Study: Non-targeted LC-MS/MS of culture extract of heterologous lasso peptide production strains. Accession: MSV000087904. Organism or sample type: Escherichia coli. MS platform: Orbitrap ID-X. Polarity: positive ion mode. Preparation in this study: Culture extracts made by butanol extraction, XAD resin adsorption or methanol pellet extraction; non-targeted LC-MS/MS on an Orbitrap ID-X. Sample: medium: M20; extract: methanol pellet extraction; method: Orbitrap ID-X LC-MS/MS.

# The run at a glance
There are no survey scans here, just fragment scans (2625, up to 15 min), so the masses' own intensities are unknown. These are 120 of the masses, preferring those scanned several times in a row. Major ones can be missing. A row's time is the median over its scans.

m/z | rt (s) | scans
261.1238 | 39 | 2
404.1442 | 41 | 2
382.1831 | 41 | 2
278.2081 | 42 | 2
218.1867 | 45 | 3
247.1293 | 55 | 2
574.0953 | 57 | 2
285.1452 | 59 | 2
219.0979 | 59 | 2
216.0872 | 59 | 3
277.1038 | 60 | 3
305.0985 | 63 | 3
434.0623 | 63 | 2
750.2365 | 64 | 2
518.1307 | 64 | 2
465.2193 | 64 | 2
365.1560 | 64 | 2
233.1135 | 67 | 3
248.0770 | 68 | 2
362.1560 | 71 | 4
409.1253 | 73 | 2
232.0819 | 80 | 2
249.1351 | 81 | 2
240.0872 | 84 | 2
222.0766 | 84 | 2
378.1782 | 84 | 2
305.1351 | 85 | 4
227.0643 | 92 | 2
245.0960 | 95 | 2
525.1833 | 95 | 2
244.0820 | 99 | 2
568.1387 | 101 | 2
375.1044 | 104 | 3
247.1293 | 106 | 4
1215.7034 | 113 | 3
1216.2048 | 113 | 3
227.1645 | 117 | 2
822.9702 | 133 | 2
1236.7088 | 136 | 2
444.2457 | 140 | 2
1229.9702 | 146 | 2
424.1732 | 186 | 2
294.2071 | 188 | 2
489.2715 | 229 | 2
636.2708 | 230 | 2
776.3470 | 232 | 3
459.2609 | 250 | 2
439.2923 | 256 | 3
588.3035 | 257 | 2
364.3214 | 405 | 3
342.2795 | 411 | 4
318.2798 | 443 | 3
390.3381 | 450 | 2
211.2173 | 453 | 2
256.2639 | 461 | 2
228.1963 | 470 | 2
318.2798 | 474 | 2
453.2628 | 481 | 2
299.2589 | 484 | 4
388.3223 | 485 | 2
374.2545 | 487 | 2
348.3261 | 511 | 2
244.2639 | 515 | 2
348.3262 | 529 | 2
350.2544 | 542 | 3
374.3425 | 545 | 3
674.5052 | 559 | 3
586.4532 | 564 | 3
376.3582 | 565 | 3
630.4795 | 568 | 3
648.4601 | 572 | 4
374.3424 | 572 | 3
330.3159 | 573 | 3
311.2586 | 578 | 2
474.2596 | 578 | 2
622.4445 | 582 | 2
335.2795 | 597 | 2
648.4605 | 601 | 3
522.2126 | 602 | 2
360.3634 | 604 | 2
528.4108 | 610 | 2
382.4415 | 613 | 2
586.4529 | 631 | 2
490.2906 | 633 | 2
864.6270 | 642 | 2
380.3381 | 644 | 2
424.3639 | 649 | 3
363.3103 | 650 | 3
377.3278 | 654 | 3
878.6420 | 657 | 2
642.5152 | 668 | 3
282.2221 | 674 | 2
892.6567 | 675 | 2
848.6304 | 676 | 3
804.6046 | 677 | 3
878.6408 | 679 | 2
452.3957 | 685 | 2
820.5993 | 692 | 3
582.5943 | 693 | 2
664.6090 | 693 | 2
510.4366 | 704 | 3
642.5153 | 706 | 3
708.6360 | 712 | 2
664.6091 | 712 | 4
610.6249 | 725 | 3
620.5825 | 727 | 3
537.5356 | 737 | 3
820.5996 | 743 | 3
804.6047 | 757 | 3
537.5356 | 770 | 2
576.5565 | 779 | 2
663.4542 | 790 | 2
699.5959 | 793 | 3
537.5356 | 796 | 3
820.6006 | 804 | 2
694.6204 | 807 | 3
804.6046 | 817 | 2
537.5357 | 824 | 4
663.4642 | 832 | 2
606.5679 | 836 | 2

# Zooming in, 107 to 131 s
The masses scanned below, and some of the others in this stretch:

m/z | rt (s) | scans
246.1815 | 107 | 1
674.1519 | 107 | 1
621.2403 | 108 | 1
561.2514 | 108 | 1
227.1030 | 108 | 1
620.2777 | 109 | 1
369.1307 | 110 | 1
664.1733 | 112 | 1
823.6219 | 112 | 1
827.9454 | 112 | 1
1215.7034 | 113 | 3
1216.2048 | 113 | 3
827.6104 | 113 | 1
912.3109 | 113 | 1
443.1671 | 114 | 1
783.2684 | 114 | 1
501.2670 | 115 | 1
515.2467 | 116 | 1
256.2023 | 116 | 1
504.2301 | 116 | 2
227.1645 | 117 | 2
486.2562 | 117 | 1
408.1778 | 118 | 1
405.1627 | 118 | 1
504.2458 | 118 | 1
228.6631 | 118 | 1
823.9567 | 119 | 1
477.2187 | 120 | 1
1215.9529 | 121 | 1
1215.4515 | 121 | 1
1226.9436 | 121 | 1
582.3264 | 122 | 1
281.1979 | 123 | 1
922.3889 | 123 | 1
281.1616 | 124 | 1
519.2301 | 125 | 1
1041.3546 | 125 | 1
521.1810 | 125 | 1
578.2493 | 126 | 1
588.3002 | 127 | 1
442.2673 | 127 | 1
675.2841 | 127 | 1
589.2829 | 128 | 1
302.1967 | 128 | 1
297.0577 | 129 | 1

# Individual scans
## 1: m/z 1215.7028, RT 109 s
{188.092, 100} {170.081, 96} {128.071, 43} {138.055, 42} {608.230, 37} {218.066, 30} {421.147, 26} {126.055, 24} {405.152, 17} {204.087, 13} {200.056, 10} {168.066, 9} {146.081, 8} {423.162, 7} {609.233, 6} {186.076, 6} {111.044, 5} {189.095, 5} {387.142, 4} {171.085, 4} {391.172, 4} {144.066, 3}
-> Low-mass fragments fit 170.081 C8H12NO3+, 168.066 C8H10NO3+, 146.081 C6H12NO3+, 138.055 C7H8NO2+, 128.071 C6H10NO2+, 126.055 C6H8NO2+, 111.044 C6H7O2+.

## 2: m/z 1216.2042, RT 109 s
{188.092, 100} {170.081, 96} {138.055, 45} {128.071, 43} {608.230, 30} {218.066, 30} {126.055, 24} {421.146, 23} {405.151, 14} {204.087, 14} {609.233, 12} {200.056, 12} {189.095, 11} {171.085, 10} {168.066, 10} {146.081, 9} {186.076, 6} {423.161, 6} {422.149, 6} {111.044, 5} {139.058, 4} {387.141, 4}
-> Low-mass fragments fit 170.081 C8H12NO3+, 168.066 C8H10NO3+, 146.081 C6H12NO3+, 138.055 C7H8NO2+, 128.071 C6H10NO2+, 126.055 C6H8NO2+, 111.044 C6H7O2+.

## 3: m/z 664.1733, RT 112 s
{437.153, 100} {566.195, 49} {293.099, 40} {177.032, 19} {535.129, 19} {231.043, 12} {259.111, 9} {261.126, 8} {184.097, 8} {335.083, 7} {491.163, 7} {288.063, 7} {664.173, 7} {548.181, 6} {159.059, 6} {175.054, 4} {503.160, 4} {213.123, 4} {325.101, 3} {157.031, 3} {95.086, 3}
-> Mass differences fit H3PO4 to 566.195, C5H7NO3 to 535.129.

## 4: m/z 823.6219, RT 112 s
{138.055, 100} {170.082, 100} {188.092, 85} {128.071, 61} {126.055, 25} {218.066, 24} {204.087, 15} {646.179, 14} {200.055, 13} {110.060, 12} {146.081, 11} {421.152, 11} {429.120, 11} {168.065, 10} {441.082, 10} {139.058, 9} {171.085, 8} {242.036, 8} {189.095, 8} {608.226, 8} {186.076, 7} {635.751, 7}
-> Low-mass fragments fit 170.082 C8H12NO3+, 146.081 C6H12NO3+, 138.055 C7H8NO2+, 128.071 C6H10NO2+, 126.055 C6H8NO2+, 110.060 C6H8NO+.

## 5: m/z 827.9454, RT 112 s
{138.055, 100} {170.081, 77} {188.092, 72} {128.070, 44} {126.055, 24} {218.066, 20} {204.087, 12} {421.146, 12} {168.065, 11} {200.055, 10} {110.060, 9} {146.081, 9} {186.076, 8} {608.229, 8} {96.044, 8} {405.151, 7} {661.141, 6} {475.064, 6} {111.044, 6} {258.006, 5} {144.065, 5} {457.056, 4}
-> Low-mass fragments fit 170.081 C8H12NO3+, 168.065 C8H10NO3+, 146.081 C6H12NO3+, 138.055 C7H8NO2+, 128.070 C6H10NO2+, 126.055 C6H8NO2+, 111.044 C6H7O2+, 110.060 C6H8NO+, 96.044 C5H6NO+.

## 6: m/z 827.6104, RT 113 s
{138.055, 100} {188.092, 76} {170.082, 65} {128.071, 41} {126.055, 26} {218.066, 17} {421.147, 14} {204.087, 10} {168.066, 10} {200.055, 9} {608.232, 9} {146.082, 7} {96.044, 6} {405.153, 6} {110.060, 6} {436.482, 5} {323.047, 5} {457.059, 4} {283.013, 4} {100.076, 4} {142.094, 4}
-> Low-mass fragments fit 170.082 C8H12NO3+, 168.066 C8H10NO3+, 138.055 C7H8NO2+, 128.071 C6H10NO2+, 126.055 C6H8NO2+, 110.060 C6H8NO+, 96.044 C5H6NO+.

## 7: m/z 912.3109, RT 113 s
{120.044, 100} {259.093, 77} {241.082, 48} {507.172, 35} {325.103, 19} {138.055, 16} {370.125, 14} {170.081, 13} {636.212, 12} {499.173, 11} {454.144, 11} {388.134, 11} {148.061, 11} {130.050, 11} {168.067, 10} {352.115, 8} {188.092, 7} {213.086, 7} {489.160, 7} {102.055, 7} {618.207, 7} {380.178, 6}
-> Low-mass fragments fit 170.081 C8H12NO3+, 138.055 C7H8NO2+, 130.050 C5H8NO3+, 102.055 C4H8NO2+.

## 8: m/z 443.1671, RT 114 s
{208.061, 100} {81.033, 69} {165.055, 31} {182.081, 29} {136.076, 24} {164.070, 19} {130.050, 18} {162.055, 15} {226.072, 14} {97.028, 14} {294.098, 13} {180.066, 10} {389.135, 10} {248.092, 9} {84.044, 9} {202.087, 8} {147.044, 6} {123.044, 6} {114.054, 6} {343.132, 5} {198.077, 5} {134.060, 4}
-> Ion formula probably C19H27N2O10+. Confidence 0.78.
Peaks:
389.135 = C19H21N2O7+ (3 H2O lost)
294.098 = C17H14N2O3+•
248.092 = C13H14NO4+
208.061 = C10H10NO4+
202.087 = C12H12NO2+
198.077 = C9H12NO4+
182.081 = C9H12NO3+
180.066 = C9H10NO3+
165.055 = C9H9O3+
164.070 = C9H10NO2+
162.055 = C9H8NO2+
147.044 = C9H7O2+
136.076 = C8H10NO+
134.060 = C8H8NO+
130.050 = C5H8NO3+
123.044 = C7H7O2+
114.054 = C5H8NO2+
97.028 = C5H5O2+
84.044 = C4H6NO+
81.033 = C5H5O+

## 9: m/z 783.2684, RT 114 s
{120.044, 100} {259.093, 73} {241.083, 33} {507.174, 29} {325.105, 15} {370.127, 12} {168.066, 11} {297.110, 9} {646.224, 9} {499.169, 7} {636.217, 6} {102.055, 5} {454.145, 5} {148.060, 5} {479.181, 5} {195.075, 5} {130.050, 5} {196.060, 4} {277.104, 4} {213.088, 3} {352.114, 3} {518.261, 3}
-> Low-mass fragments fit 168.066 C8H10NO3+, 102.055 C4H8NO2+.

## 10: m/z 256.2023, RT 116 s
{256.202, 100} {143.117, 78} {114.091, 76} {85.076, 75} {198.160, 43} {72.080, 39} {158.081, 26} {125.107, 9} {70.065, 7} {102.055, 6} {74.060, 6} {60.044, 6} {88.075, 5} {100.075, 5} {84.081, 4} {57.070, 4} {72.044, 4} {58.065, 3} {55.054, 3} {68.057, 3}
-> Ranked ion formulas (unconfirmed): C13H26N3O2+, score 0.79. The first would be C13H25N3O2 as [M+H]+. Under C13H26N3O2+: fragment formulas: 198.160 C10H20N3O+, 143.117 C7H15N2O+, 125.107 C7H13N2+, 114.091 C6H12NO+, 102.055 C4H8NO2+, 100.075 C5H10NO+, 88.075 C4H10NO+, 85.076 C4H9N2+, 84.081 C5H10N+, 74.060 C3H8NO+, 72.080 C4H10N+, 72.044 C3H6NO+, 70.065 C4H8N+, 60.044 C2H6NO+, 57.070 C4H9+.

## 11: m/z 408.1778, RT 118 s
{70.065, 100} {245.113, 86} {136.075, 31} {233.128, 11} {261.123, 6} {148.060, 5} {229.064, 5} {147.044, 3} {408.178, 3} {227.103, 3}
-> [M+H]+ of C19H25N3O7; probably Tyr-Pro-Glu, NC(Cc1ccc(O)cc1)C(=O)N1CCCC1C(=O)NC(CCC(=O)O)C(=O)O or a near isomer. Confidence 0.77. Likely class: Polypeptides.
Peaks:
408.178 = C19H26N3O7+ precursor
261.123 = C14H17N2O3+
245.113 = C10H17N2O5+
233.128 = C13H17N2O2+
229.064 = C17H9O+
148.060 = C5H10NO4+
136.075 = C8H10NO+
70.065 = C4H8N+

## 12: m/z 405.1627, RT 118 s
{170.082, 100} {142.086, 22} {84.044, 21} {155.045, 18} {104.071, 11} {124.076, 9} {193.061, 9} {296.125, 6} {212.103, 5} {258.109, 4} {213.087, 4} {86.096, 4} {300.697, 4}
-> Ranked ion formulas (unconfirmed): C15H25N4O9+, score 0.15. Low-mass fragments fit 170.082 C8H12NO3+, 155.045 C6H7N2O3+, 142.086 C7H12NO2+, 124.076 C7H10NO+, 104.071 C4H10NO2+, 84.044 C4H6NO+. Often a marker: 84.044 (glutamate or glutamine fragment); isomers are possible.

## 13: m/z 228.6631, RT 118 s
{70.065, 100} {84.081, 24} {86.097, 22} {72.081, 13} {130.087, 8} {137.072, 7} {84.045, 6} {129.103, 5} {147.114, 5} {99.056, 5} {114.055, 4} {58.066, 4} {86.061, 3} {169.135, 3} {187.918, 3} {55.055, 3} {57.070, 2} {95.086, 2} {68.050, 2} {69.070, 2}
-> Unknown.

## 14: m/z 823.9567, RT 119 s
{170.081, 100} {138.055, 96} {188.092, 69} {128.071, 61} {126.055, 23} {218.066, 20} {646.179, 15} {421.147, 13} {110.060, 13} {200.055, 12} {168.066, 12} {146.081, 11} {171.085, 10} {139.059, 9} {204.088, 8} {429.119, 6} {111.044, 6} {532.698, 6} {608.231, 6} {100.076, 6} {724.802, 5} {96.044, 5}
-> Low-mass fragments fit 170.081 C8H12NO3+, 168.066 C8H10NO3+, 146.081 C6H12NO3+, 138.055 C7H8NO2+, 128.071 C6H10NO2+, 126.055 C6H8NO2+, 111.044 C6H7O2+, 110.060 C6H8NO+, 100.076 C5H10NO+.

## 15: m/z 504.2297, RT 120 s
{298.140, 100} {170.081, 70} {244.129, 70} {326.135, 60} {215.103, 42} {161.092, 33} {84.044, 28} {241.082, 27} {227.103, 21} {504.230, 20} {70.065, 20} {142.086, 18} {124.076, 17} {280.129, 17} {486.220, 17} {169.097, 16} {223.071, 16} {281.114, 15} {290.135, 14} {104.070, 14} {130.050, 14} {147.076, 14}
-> Ion formula probably C20H34N5O10+. This spectrum alone may not be enough to confirm it. Confidence 0.55.
Peaks:
504.230 = C20H34N5O10+ precursor
486.220 = C20H32N5O9+ (H2O lost)
326.135 = C14H20N3O6+
298.140 = C13H20N3O5+
290.135 = C11H20N3O6+
281.114 = C13H17N2O5+
280.129 = C13H18N3O4+
244.129 = C10H18N3O4+
241.082 = C10H13N2O5+
227.103 = C10H15N2O4+
223.071 = C10H11N2O4+
215.103 = C9H15N2O4+
170.081 = C8H12NO3+
169.097 = C8H13N2O2+
161.092 = C6H13N2O3+
147.076 = C5H11N2O3+
142.086 = C7H12NO2+
130.050 = C5H8NO3+
124.076 = C7H10NO+
104.070 = C4H10NO2+
84.044 = C4H6NO+
70.065 = C4H8N+

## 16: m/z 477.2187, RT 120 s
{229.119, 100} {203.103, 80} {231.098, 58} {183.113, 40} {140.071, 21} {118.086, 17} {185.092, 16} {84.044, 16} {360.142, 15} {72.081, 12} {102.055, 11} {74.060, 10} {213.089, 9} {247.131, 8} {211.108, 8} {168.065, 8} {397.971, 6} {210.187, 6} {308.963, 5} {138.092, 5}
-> C19H33N4O10+; most likely C19H32N4O10 as [M+H]+. No structure assigned. Confidence 0.98. Likely class: Polypeptides.
Peaks:
231.098 = C9H15N2O5+
229.119 = C10H17N2O4+
211.108 = C10H15N2O3+
203.103 = C8H15N2O4+
185.092 = C8H13N2O3+
183.113 = C9H15N2O2+
168.065 = C8H10NO3+
140.071 = C7H10NO2+
138.092 = C8H12NO+
118.086 = C5H12NO2+
102.055 = C4H8NO2+
84.044 = C4H6NO+
74.060 = C3H8NO+
72.081 = C4H10N+
Possible structures for C19H32N4O10 [M+H]+ (probability):
0.16 CC(C)C(NC(=O)C(CCC(=O)O)NC(=O)C(CCC(=O)O)NC(=O)C(N)C(C)O)C(=O)O (in silico)
0.84 something else

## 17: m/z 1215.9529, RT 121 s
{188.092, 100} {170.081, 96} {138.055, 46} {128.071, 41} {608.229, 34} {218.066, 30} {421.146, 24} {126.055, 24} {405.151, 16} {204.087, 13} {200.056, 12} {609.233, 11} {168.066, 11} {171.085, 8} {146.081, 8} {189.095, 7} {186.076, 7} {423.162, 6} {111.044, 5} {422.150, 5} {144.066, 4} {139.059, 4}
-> Low-mass fragments fit 170.081 C8H12NO3+, 168.066 C8H10NO3+, 146.081 C6H12NO3+, 138.055 C7H8NO2+, 128.071 C6H10NO2+, 126.055 C6H8NO2+, 111.044 C6H7O2+.

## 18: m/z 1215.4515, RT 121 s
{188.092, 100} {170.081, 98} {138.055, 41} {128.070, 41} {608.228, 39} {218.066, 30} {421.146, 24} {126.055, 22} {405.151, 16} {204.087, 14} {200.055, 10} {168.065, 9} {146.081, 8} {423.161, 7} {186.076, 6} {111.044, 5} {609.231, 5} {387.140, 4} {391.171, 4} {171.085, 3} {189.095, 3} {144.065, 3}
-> Low-mass fragments fit 170.081 C8H12NO3+, 168.065 C8H10NO3+, 146.081 C6H12NO3+, 138.055 C7H8NO2+, 128.070 C6H10NO2+, 126.055 C6H8NO2+.

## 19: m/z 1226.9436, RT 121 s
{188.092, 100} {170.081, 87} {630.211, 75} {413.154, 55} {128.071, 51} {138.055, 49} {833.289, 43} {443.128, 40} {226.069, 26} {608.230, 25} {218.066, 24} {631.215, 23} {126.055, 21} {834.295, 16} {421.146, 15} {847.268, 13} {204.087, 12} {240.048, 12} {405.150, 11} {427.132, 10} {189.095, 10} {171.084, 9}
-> Low-mass fragments fit 170.081 C8H12NO3+, 138.055 C7H8NO2+, 128.071 C6H10NO2+, 126.055 C6H8NO2+.

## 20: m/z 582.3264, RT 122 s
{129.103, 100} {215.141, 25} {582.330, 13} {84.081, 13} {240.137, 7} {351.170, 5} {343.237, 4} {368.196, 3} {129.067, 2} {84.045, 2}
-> C26H44N7O8+; most likely C26H43N7O8 as [M+H]+. No structure assigned. A better scan would help confirm this. Confidence 0.87.
Peaks:
582.330 = C26H44N7O8+ precursor
215.141 = C13H17N3+•
129.103 = C6H13N2O+
84.081 = C5H10N+
Possible structures for C26H43N7O8 [M+H]+ (probability):
0.17 CC(C)C(NC(=O)C1CCCN1C(=O)C(CCCCN)NC(=O)C(CCC(N)=O)NC(=O)C1CCC(=O)N1)C(=O)O (in silico)
0.83 something else

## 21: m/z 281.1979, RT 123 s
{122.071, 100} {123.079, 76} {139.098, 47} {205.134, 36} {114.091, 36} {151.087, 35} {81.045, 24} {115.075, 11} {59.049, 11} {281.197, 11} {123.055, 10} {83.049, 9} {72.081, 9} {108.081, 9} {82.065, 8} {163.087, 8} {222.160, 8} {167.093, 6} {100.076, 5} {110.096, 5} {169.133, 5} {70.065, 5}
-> The ion is C14H25N4O2+. A better scan would help confirm this. Confidence 0.96.
Peaks:
281.197 = C14H25N4O2+ precursor
222.160 = C12H20N3O+ (C2H5NO lost)
205.134 = C12H17N2O+ (C2H8N2O lost)
169.133 = C9H17N2O+
167.093 = C7H11N4O+
163.087 = C9H11N2O+
151.087 = C8H11N2O+
139.098 = C6H11N4+
123.079 = C6H9N3+•
123.055 = C6H7N2O+
122.071 = C6H8N3+
115.075 = C6H11O2+
114.091 = C6H12NO+
110.096 = C7H12N+
108.081 = C7H10N+
100.076 = C5H10NO+
83.049 = C5H7O+
82.065 = C5H8N+
81.045 = C4H5N2+
72.081 = C4H10N+
70.065 = C4H8N+
59.049 = C3H7O+

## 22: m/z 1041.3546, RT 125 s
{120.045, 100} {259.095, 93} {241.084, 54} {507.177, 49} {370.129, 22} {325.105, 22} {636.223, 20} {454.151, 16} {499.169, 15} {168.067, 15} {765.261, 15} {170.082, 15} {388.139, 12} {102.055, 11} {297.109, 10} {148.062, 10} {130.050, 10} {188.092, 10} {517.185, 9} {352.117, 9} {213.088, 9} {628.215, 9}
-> Low-mass fragments fit 148.062 C6H6N5+, 130.050 C5H8NO3+, 102.055 C4H8NO2+.

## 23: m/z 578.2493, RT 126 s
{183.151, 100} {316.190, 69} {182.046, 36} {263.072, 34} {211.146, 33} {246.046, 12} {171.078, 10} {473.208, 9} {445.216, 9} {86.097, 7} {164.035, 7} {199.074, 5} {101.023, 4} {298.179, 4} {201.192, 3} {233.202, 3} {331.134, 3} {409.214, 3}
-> C23H40N5O10S+; most likely C23H39N5O10S as [M+H]+. No structure assigned. Confidence 0.99. Likely class: Polypeptides.
Peaks:
316.190 = C19H26NO3+
263.072 = C5H15N2O10+
101.023 = C4H5O3+
86.097 = C5H12N+
Possible structures for C23H39N5O10S [M+H]+ (probability):
0.17 CCC(C)C(NC(=O)C1CCCN1C(=O)C(CCS(C)=O)NC(=O)C(N)CC(=O)O)C(=O)NC(CO)C(=O)O (in silico)
0.03 CC(C)CC(NC(=O)C1CCCN1C(=O)C(CCS(C)=O)NC(=O)C(N)CC(=O)O)C(=O)NC(CO)C(=O)O (in silico)
0.80 something else

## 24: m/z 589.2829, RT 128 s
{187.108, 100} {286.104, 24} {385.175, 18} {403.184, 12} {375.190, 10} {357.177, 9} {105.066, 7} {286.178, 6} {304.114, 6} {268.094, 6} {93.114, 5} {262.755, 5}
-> C24H41N6O11+; most likely C24H40N6O11 as [M+H]+. No structure assigned. Confidence 0.91. Likely class: Carboxylic acids and derivatives.
Peaks:
385.175 = C21H25N2O5+
304.114 = C11H18N3O7+
286.104 = C13H18O7+•
187.108 = C8H15N2O3+
105.066 = C3H9N2O2+
Possible structures for C24H40N6O11 [M+H]+ (probability):
0.11 CC(NC(=O)C1CCCN1C(=O)C(NC(=O)C(NC(=O)C(CC(=O)O)NC(=O)C(N)CO)C(C)O)C(C)C)C(=O)O (in silico)
0.89 something else

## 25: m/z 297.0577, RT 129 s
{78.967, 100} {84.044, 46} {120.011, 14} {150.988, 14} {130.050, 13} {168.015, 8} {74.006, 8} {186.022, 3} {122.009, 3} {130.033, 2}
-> C9H17N2O5S2+; most likely C9H16N2O5S2 as [M+H]+. No structure assigned. Confidence 0.97. Likely class: Carboxylic acids and derivatives.
Peaks:
168.015 = C4H10NO2S2+
150.988 = C4H7O2S2+
130.050 = C5H8NO3+
120.011 = C3H6NO2S+
84.044 = C4H6NO+
78.967 = CH3S2+
74.006 = C2H4NS+
Possible structures for C9H16N2O5S2 [M+H]+ (probability):
0.22 CSSCC(NC(=O)CCC(N)C(=O)O)C(=O)O (in silico)
0.78 something else

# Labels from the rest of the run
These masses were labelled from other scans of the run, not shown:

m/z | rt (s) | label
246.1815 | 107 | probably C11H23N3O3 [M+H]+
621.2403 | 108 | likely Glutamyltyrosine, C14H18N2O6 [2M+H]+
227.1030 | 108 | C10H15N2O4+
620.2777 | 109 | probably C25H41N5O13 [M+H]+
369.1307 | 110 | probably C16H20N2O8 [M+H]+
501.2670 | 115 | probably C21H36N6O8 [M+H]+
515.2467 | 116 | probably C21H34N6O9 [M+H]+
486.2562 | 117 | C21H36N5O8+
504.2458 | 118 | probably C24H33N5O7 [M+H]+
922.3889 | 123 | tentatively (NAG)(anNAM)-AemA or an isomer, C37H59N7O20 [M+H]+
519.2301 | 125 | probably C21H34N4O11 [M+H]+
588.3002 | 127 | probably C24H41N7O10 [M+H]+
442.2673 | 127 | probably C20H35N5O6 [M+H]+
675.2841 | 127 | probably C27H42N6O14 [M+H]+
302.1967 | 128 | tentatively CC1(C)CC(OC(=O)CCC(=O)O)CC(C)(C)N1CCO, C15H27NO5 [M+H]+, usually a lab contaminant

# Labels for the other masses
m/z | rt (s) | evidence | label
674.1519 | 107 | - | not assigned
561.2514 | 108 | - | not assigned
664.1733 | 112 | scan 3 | not assigned
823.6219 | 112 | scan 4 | not assigned
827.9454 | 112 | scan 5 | not assigned
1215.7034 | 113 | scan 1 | not assigned
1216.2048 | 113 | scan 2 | not assigned
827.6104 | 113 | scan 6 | not assigned
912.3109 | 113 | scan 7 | not assigned
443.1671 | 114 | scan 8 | tentatively C19H27N2O10+
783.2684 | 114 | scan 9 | not assigned
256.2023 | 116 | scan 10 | not assigned
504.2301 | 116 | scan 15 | tentatively C20H34N5O10+
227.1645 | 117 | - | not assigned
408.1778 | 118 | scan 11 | likely Tyr-Pro-Glu or an isomer, C19H25N3O7 [M+H]+
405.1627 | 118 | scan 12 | not assigned
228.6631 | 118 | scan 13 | not assigned
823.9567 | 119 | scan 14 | not assigned
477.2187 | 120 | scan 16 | probably C19H32N4O10 [M+H]+
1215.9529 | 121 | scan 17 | not assigned
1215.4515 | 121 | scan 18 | not assigned
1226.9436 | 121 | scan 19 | not assigned
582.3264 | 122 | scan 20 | probably C26H43N7O8 [M+H]+
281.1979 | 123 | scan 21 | probably C14H25N4O2+
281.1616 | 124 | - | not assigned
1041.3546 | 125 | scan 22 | not assigned
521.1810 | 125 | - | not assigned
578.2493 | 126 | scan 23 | probably C23H39N5O10S [M+H]+
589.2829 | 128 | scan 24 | probably C24H40N6O11 [M+H]+
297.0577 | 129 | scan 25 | probably C9H16N2O5S2 [M+H]+